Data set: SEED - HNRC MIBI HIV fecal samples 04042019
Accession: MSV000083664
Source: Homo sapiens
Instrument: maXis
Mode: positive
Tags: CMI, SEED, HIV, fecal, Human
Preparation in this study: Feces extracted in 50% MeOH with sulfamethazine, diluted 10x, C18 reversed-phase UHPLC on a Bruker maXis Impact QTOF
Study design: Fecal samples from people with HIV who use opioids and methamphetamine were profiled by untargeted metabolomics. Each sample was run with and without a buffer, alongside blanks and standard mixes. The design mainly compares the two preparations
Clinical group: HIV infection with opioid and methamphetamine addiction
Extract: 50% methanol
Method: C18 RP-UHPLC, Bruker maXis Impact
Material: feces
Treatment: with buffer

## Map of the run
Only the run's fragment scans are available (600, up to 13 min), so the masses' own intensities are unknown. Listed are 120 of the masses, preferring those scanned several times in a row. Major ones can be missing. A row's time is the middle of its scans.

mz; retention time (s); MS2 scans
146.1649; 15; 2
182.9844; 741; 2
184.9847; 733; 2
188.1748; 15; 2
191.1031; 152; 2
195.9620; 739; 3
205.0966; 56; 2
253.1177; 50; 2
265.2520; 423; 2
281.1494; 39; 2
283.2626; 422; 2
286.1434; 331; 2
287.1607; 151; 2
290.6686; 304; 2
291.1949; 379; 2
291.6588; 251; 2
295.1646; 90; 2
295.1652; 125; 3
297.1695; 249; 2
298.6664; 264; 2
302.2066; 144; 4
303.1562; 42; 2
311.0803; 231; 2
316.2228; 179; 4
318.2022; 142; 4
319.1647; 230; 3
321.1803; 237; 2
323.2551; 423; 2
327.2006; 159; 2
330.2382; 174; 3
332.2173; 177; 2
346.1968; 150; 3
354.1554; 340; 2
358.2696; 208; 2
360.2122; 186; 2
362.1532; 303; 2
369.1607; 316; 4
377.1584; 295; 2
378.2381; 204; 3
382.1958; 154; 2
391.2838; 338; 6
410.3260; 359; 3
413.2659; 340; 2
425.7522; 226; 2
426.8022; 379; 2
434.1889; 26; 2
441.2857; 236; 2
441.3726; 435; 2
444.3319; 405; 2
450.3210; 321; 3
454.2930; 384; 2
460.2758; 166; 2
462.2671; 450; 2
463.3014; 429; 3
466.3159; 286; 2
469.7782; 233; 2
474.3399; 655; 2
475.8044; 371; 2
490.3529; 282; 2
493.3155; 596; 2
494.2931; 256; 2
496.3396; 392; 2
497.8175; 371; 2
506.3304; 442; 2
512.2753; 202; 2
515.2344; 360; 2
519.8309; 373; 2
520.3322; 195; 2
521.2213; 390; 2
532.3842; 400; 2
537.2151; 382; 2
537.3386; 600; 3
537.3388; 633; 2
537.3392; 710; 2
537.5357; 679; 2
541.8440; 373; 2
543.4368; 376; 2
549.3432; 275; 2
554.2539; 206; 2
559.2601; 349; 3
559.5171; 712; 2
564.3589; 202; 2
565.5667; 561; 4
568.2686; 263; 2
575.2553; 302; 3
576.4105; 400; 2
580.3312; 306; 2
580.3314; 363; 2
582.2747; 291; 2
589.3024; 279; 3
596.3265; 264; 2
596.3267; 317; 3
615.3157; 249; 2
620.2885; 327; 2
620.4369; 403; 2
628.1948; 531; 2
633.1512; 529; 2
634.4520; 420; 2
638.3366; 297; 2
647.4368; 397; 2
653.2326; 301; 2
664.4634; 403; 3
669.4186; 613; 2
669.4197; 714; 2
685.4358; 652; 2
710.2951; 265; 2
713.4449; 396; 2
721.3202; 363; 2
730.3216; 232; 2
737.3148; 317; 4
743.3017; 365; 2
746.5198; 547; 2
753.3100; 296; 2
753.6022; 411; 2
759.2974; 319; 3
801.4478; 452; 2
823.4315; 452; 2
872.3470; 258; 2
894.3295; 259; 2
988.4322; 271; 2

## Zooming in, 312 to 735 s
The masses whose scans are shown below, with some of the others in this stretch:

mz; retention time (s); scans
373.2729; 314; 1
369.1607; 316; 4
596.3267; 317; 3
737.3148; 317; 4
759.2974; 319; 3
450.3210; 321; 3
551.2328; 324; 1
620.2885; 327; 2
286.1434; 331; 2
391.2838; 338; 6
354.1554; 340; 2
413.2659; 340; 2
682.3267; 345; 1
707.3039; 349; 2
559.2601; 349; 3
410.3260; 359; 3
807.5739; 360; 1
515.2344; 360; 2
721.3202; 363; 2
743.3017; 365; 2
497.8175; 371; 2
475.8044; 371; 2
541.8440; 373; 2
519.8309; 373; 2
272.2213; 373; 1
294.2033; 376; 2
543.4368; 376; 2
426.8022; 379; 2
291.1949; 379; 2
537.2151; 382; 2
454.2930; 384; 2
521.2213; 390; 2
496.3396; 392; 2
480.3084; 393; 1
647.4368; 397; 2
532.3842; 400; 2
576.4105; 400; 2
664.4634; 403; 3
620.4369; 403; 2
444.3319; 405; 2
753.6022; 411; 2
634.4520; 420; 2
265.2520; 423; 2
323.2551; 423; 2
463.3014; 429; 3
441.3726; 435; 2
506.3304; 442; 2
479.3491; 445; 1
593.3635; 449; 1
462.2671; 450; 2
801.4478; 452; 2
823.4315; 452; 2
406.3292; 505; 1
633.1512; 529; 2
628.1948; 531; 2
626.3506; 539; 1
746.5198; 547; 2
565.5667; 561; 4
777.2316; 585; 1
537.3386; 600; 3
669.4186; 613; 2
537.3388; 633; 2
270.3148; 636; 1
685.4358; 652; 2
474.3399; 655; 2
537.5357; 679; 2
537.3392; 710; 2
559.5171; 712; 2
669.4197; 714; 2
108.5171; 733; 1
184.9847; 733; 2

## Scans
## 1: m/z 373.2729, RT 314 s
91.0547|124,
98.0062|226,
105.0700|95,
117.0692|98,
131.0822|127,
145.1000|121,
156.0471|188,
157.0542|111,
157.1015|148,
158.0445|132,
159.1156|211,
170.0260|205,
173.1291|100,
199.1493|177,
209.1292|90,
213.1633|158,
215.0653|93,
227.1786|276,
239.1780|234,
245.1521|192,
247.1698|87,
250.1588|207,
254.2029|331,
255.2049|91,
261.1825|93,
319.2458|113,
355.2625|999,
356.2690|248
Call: Fragments: 355.2625 C24H35O2+, 245.1521 C16H21O2+, 239.1780 C18H23+, 227.1786 C17H23+, 213.1633 C16H21+, 159.1156 C12H15+. Composition C24H37O3+; not identified further. (p = 1.00) Class: Steroids and steroid derivatives.

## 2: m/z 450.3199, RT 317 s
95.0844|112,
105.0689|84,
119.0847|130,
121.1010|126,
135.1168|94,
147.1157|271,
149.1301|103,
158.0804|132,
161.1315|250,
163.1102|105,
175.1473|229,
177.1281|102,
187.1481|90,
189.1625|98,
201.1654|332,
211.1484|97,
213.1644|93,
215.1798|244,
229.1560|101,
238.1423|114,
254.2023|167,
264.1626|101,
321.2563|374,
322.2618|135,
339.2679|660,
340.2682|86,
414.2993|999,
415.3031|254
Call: Assigned product ions: 414.2993 C26H40NO3+, 339.2679 C24H35O+, 321.2563 C24H33+. [M+H]+ of C26H43NO5. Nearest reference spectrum Glycoursodeoxycholic acid, CC(CCC(=O)NCC(=O)O)C1CCC2C3C(O)CC4CC(O)CCC4(C)C3CCC12C; the fit is partial, so an isomer is as likely. Could also be glycodeoxycholic acid (CC(CCC(=O)NCC(=O)O)C1CCC2C3CCC4CC(O)CCC4(C)C3CC(O)C12C). Compound class: Lipids and lipid-like molecules / Steroids and steroid derivatives.

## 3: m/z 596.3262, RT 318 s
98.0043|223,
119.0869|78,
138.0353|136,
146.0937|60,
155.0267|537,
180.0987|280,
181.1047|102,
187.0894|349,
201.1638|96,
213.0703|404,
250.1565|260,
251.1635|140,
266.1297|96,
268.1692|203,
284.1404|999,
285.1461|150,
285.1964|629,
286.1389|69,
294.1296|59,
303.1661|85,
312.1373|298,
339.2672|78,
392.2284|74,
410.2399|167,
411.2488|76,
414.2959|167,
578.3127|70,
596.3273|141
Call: Tentatively CC(C)C(NC(=O)N(C)Cc1csc(C(C)(C)O)n1)C(=O)NC(Cc1ccccc1)CC(O)C(N)Cc1ccccc1 or a related isomer (C32H45N5O4S, [M+H]+). (p = 0.52). Class: Carboxylic acids and derivatives.
Ranked candidates for C32H45N5O4S [M+H]+: CC(C)C(NC(=O)N(C)Cc1csc(C(C)(C)O)n1)C(=O)NC(Cc1ccccc1)CC(O)C(N)Cc1ccccc1: 0.33; CC(C)C1=NC(CN(C)C(=O)NC(C(=O)NC(Cc2ccccc2)CC(O)C(N)Cc2ccccc2)C(C)C)=CS1=O: 0.04; CC(C)c1scc(CN(C)C(=O)NC(C(=O)NC(Cc2ccccc2)CC(O)C(N)Cc2ccccc2)C(C)C)[n+]1[O-]: 0.03; none of these: 0.60

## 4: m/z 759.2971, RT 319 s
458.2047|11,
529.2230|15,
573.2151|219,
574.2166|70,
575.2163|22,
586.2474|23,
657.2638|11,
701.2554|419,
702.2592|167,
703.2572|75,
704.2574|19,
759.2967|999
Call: Best ion formula, uncertain: C37H48N6NaO6S2+.

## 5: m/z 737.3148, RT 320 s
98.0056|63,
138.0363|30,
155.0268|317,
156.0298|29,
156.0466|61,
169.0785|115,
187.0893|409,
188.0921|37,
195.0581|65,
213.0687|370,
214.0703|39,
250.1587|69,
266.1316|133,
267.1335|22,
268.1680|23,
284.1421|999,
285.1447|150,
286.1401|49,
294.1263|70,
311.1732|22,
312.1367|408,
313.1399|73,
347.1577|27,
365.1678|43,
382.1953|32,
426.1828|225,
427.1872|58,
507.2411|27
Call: Assigned product ions: 187.0893 C8H15N2OS+, 169.0785 C8H13N2S+. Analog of Ritonavir (CC(C)c1nc(CN(C)C(=O)NC(C(=O)NC(Cc2ccccc2)CC(O)C(Cc2ccccc2)NC(=O)OCc2cncs2)C(C)C)cs1); mass difference +15.9949, +O. Likely C37H48N6O6S2, observed as [M+H]+. Suggests an extra oxygen (hydroxylated or oxidized form). The link is tentative.

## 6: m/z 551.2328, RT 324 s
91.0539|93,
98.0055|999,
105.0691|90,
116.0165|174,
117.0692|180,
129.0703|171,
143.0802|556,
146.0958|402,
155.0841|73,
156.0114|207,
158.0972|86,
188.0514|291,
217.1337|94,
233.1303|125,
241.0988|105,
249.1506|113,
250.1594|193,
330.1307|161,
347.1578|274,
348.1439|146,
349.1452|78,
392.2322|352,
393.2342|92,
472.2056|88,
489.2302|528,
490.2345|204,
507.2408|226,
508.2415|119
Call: Assigned product ions: 143.0802 C6H11N2O2+, 98.0055 C4H4NS+. [M+H]+ of C29H34N4O5S; best candidate, uncertain: CC(C)C1NC(=O)N(C(Cc2ccccc2)CC(O)C(Cc2ccccc2)NC(=O)OCc2cncs2)C1=O. (p = 0.68).
Ranked candidates for C29H34N4O5S [M+H]+: CC(C)C1NC(=O)N(C(Cc2ccccc2)CC(O)C(Cc2ccccc2)NC(=O)OCc2cncs2)C1=O: 0.68; CC(C)C1NC(=O)N(C(Cc2ccccc2)CC(O)C(Cc2ccccc2)N(Cc2cncs2)C(=O)O)C1=O: 0.05; none of these: 0.27

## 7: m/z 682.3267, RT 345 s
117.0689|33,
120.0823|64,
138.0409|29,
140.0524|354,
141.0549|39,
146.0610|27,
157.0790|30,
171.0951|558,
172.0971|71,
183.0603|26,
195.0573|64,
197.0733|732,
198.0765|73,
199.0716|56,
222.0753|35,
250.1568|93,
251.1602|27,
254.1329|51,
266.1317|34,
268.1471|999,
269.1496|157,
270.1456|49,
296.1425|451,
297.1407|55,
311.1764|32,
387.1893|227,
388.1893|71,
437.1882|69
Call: Fragments: 268.1471 C13H22N3OS+, 197.0733 C9H13N2OS+, 171.0951 C8H15N2S+, 140.0524 C7H10NS+. Ion C35H48N5O7S+, likely [M+H]+ of C35H47N5O7S; structure open. (p = 0.92).
Ranked candidates for C35H47N5O7S [M+H]+: CC(C)c1nc(CN(C)C(=O)NC(C(=O)NC(Cc2ccccc2)CC(O)C(Cc2ccccc2)NC(=O)OCC(=O)O)C(C)C)cs1 (in silico): 0.19; CC(C)c1nc(CN(C)C(=O)NC(C(=O)NC(Cc2ccccc2)C(O)CC(Cc2ccccc2)NC(=O)OCC(=O)O)C(C)C)cs1 (in silico): 0.04; none of these: 0.77

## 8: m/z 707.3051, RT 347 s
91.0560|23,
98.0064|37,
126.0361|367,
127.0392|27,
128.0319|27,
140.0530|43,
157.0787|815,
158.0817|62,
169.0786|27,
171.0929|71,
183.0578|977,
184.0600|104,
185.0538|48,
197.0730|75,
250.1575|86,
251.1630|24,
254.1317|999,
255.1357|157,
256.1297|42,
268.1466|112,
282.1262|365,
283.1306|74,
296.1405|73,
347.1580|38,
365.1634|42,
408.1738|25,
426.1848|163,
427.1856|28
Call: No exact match. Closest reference: Ritonavir, CC(C)c1nc(CN(C)C(=O)NC(C(=O)NC(Cc2ccccc2)CC(O)C(Cc2ccccc2)NC(=O)OCc2cncs2)C(C)C)cs1 ([M+H]+ 721.3200), shifted by -14.0157 (-CH2). Formula C36H46N6O5S2, [M+H]+. Probably one CH2 fewer (demethylated form or lower homolog); the site is not known. The formula is firmer than the structure.

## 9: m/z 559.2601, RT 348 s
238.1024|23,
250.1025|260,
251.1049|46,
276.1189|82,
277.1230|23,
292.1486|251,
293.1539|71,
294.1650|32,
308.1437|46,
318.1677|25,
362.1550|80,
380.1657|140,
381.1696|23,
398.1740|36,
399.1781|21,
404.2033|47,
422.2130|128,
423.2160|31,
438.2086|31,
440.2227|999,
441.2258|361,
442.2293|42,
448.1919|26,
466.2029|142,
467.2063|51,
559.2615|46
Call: Ion C33H36FN2O5+, likely [M+H]+ of C33H35FN2O5; structure open. (p = 0.99) Class: Pyrroles.

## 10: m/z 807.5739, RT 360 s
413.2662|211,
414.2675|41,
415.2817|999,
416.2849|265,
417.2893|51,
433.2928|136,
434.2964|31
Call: Composition C48H80NaO8+; not identified further. (p = 1.00) Class: Steroids and steroid derivatives.

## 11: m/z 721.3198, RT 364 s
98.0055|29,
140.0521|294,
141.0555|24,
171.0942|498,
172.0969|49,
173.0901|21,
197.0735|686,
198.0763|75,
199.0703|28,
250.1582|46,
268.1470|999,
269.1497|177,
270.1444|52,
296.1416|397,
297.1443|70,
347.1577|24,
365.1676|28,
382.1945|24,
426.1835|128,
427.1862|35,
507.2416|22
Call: Level 2: Ritonavir | C37H48N6O5S2 | [M+H]+ | CC(C)c1nc(CN(C)C(=O)NC(C(=O)NC(Cc2ccccc2)CC(O)C(Cc2ccccc2)NC(=O)OCc2cncs2)C(C)C)cs1. Compound class: Carboxylic acids and derivatives.

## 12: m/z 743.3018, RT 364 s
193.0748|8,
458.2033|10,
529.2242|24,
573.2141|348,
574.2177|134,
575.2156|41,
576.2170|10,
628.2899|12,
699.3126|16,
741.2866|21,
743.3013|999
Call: Comes out with scan 11, and the two masses fit one molecule, C37H48N6O5S2, as [M+H]+ there and [M+Na]+ here. C37H48N6O5S2, seen as [M+Na]+. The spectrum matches Ritonavir, CC(C)c1nc(CN(C)C(=O)NC(C(=O)NC(Cc2ccccc2)CC(O)C(Cc2ccccc2)NC(=O)OCc2cncs2)C(C)C)cs1 (MSI level 2). (Organic acids and derivatives > Carboxylic acids and derivatives)

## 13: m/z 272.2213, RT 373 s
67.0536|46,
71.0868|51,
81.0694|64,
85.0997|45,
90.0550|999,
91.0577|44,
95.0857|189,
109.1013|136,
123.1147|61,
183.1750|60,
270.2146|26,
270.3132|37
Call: Composition C15H30NO3+; not identified further. (p = 1.00) Class: Carboxylic acids and derivatives.

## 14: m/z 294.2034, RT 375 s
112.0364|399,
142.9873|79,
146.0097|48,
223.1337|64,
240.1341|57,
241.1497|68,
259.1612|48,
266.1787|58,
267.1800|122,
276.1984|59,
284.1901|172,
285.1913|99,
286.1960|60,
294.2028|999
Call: [M+Na]+ of C15H29NO3; probably N-Dodecanoyl-N-methylglycine, CCCCCCCCCCCC(=O)N(C)CC(=O)O or a near isomer.

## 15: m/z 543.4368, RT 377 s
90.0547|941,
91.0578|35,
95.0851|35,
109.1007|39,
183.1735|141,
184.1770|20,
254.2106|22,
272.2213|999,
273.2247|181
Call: Appears at about the same time as scan 14, and together they fit one molecule, C15H29NO3, as [M+Na]+ there and [2M+H]+ here. The ion is then C30H59N2O6+.

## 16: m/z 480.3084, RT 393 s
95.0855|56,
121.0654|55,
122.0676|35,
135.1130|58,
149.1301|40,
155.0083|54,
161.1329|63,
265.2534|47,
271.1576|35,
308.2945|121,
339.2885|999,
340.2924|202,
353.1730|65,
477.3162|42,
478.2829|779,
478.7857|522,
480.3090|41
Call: Lipid: LPE 18:1 (C23H46NO7P, [M+H]+). Double-bond position and branching are not determined.

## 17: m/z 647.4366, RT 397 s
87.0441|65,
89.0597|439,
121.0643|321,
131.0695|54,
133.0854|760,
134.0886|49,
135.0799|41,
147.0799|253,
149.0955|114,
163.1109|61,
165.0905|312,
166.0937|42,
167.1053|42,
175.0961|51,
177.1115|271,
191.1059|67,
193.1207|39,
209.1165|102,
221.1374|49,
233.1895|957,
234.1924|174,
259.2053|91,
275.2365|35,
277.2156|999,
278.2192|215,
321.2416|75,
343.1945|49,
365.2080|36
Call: Ion C34H63O11+, likely [M+H]+ of C34H62O11; structure open. (p = 0.94).
Ranked candidates for C34H62O11 [M+H]+: Oxtoxynol-10, CC(C)(C)CC(C)(C)c1ccc(OCCOCCOCCOCCOCCOCCOCCOCCOCCOCCO)cc1: 0.45; CCCCCCCCc1ccc(OCCOCCOCCOCCOCCOCCOCCOCCOCCOCCO)cc1: 0.10; CC(C)(C)CC(C)(C)c1ccccc1OCCOCCOCCOCCOCCOCCOCCOCCOCCOCCO: 0.04; none of these: 0.41

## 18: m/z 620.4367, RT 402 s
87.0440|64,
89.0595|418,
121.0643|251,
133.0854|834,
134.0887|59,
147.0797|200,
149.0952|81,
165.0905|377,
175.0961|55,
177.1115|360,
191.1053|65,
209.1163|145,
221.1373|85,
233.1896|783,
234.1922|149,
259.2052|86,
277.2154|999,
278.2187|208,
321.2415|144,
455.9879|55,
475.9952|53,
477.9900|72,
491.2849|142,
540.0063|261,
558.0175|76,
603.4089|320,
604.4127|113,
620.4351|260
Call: Peaks explained: 277.2154 C18H29O2+, 233.1896 C16H25O+, 133.0854 C6H13O3+. Ion C32H62NO10+, likely [M+NH4]+ of C32H58O10; structure open. (p = 0.96). Class: Benzene and substituted derivatives.
Ranked candidates for C32H58O10 [M+NH4]+: Igepal CA, CC(C)(C)CC(C)(C)c1ccc(OCCOCCOCCOCCOCCOCCOCCOCCOCCO)cc1: 0.44; CCCCCCCCc1ccc(OCCOCCOCCOCCOCCOCCOCCOCCOCCO)cc1: 0.14; none of these: 0.42

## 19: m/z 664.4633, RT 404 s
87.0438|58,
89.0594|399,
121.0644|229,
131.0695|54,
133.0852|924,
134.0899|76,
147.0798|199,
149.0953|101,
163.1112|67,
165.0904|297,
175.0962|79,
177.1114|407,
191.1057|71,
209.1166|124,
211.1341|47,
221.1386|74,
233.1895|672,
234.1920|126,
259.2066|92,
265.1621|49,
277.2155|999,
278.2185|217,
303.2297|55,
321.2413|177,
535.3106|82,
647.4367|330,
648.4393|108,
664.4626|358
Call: Ion C34H66NO11+, likely [M+NH4]+ of C34H62O11; structure open. (p = 0.95).
Ranked candidates for C34H62O11 [M+NH4]+: Oxtoxynol-10, CC(C)(C)CC(C)(C)c1ccc(OCCOCCOCCOCCOCCOCCOCCOCCOCCOCCO)cc1: 0.47; CCCCCCCCc1ccc(OCCOCCOCCOCCOCCOCCOCCOCCOCCOCCO)cc1: 0.09; CCCCCC(C)(C)c1ccc(OCCOCCOCCOCCOCCOCCOCCOCCOCCOCCO)cc1: 0.03; none of these: 0.41

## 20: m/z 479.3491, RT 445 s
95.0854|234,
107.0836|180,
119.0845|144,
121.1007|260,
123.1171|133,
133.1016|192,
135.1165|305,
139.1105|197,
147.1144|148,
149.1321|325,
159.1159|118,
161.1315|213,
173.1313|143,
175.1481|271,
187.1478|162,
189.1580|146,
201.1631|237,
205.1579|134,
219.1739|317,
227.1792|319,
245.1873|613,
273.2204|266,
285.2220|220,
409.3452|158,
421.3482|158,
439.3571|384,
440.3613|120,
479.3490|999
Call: Fragments with one fitting formula: 161.1315 C12H17+, 149.1321 C11H17+, 135.1165 C10H15+, 121.1007 C9H13+, 95.0854 C7H11+.

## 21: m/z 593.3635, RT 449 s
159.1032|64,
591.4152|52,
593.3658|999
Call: Best ion formula, uncertain: C31H54NaO9+. Another ion of the same compound would help confirm this.

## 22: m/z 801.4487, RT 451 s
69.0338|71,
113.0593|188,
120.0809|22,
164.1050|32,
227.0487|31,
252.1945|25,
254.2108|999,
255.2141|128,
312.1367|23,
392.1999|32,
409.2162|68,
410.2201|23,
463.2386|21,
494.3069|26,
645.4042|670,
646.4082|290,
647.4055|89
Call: Fragments with one fitting formula: 113.0593 C6H9O2+, 69.0338 C4H5O+.

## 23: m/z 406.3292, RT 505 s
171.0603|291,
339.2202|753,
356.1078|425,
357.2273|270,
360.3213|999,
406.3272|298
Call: Best ion formula, uncertain: C25H44NO3+. This scan alone may not settle the call.

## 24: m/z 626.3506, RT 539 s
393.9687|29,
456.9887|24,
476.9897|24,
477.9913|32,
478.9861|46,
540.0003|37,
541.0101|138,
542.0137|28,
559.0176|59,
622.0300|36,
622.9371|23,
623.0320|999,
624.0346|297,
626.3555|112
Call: Composition C32H52NO11+; not identified further. Much of the strong signal is not assigned to this ion.

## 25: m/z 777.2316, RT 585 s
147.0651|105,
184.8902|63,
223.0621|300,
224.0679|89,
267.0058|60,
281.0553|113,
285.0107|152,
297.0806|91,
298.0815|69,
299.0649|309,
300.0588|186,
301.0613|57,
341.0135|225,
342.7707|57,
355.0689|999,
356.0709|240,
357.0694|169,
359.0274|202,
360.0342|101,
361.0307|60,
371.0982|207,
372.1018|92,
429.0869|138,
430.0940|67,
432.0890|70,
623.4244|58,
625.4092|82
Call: Reads as siloxane background ion. (p = 0.95)

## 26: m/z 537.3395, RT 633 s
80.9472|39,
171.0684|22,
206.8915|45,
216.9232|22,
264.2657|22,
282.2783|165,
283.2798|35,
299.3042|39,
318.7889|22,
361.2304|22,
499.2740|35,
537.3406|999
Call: Best ion formula, uncertain: C28H50NaO8+. Another ion of the same compound would help confirm this.

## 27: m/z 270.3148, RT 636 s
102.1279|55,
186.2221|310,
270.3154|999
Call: Composition C18H40N+; not identified further. This scan alone may not settle the call.

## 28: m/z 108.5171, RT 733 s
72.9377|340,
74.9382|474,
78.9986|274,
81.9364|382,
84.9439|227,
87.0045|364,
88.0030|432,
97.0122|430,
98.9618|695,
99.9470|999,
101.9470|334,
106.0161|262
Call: Reads as inorganic or metal-containing ion. (p = 0.80)

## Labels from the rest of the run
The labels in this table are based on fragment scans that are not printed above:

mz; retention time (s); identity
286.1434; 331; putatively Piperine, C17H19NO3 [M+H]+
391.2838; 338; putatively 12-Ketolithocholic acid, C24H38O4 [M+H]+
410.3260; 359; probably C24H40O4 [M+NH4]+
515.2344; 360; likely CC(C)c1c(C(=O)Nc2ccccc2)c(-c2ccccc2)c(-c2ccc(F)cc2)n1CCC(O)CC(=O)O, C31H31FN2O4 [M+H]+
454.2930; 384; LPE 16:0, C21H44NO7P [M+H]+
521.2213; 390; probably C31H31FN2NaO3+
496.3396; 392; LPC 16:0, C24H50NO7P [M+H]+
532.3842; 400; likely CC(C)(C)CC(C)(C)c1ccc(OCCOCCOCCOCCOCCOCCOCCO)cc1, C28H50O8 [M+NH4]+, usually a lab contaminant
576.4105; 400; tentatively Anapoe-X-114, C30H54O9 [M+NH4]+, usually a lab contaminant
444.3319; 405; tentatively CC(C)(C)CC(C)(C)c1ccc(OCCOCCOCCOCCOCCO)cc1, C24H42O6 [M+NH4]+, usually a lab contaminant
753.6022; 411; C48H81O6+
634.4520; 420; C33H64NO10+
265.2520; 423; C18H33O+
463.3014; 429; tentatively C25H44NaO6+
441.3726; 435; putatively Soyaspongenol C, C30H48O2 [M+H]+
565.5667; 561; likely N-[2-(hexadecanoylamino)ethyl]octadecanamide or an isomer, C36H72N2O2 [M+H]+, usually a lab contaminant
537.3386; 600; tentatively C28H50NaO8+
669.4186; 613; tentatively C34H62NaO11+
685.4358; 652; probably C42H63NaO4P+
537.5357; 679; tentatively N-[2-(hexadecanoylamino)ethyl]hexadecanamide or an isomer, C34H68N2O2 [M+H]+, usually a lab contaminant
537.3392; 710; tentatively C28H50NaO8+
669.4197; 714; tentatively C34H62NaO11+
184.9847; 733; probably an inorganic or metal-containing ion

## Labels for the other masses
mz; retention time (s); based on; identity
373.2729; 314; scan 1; C24H37O3+
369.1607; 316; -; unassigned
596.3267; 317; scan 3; tentatively CC(C)C(NC(=O)N(C)Cc1csc(C(C)(C)O)n1)C(=O)NC(Cc1ccccc1)CC(O)C(N)Cc1ccccc1 or an isomer, C32H45N5O4S [M+H]+
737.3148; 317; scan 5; probably C37H48N6O6S2 [M+H]+
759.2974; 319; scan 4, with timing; probably [M+Na]+ of the molecule that gives 737.3148 (C37H48N6O6S2)
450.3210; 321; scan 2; tentatively Glycoursodeoxycholic acid or an isomer, C26H43NO5 [M+H]+
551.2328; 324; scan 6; tentatively CC(C)C1NC(=O)N(C(Cc2ccccc2)CC(O)C(Cc2ccccc2)NC(=O)OCc2cncs2)C1=O, C29H34N4O5S [M+H]+
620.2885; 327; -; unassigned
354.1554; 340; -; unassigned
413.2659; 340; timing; probably [M+Na]+ of the molecule that gives 391.2838 (putatively 12-Ketolithocholic acid)
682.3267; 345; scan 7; probably C35H47N5O7S [M+H]+
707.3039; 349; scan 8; probably C36H46N6O5S2 [M+H]+
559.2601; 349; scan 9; probably C33H35FN2O5 [M+H]+
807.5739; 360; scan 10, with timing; probably [2M+Na]+ of the molecule that gives 410.3260 (C24H40O4)
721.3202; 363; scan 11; putatively Ritonavir, C37H48N6O5S2 [M+H]+
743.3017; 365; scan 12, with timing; probably [M+Na]+ of the molecule that gives 721.3202 (putatively Ritonavir)
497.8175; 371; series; likely a PEG-type polymer or detergent, in a series 44.026 Da apart in neutral mass
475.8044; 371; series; likely a PEG-type polymer or detergent, in a series 44.026 Da apart in neutral mass
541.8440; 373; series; likely a PEG-type polymer or detergent, in a series 44.026 Da apart in neutral mass
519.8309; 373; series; likely a PEG-type polymer or detergent, in a series 44.026 Da apart in neutral mass
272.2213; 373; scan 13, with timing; probably [M+H]+ of the molecule that gives 294.2033 (likely N-Dodecanoyl-N-methylglycine or an isomer), usually a lab contaminant
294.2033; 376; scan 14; likely N-Dodecanoyl-N-methylglycine or an isomer, C15H29NO3 [M+Na]+, usually a lab contaminant
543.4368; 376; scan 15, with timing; probably [2M+H]+ of the molecule that gives 294.2033 (likely N-Dodecanoyl-N-methylglycine or an isomer), usually a lab contaminant
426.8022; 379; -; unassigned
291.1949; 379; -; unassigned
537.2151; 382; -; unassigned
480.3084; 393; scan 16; LPE 18:1, C23H46NO7P [M+H]+
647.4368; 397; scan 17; probably C34H62O11 [M+H]+
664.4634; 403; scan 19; probably C34H62O11 [M+NH4]+, in a PEG-type series, so probably a contaminant
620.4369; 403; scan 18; probably C32H58O10 [M+NH4]+, in a PEG-type series, so probably a contaminant
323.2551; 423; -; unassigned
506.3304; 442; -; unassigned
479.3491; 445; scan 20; unassigned
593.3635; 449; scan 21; tentatively C31H54NaO9+
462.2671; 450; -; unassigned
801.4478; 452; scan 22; unassigned
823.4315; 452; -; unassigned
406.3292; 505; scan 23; tentatively C25H44NO3+
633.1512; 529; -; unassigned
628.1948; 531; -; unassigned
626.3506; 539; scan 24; probably C32H52NO11+ (the spectrum may be mixed)
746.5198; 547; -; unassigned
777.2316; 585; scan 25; probably a siloxane background ion
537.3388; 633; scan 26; tentatively C28H50NaO8+
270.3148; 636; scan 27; probably C18H40N+
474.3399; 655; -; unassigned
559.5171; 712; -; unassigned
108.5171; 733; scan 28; probably an inorganic or metal-containing ion

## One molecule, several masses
- At 317 s, 2 masses probably come from one molecule, C37H48N6O6S2: 737.3148 [M+H]+ and 759.2974 [M+Na]+.
- At 338 s, 2 masses probably come from one molecule, putatively 12-Ketolithocholic acid (C24H38O4): 391.2838 [M+H]+ and 413.2659 [M+Na]+.
- At 359 s, 2 masses probably come from one molecule, C24H40O4: 410.3260 [M+NH4]+ and 807.5739 [2M+Na]+.
- At 363 s, 2 masses probably come from one molecule, putatively Ritonavir (C37H48N6O5S2): 721.3202 [M+H]+ and 743.3017 [M+Na]+.
- At 376 s, 3 masses probably come from one molecule, likely N-Dodecanoyl-N-methylglycine or an isomer (C15H29NO3), usually a lab contaminant: 294.2033 [M+Na]+, 272.2213 [M+H]+ and 543.4368 [2M+H]+.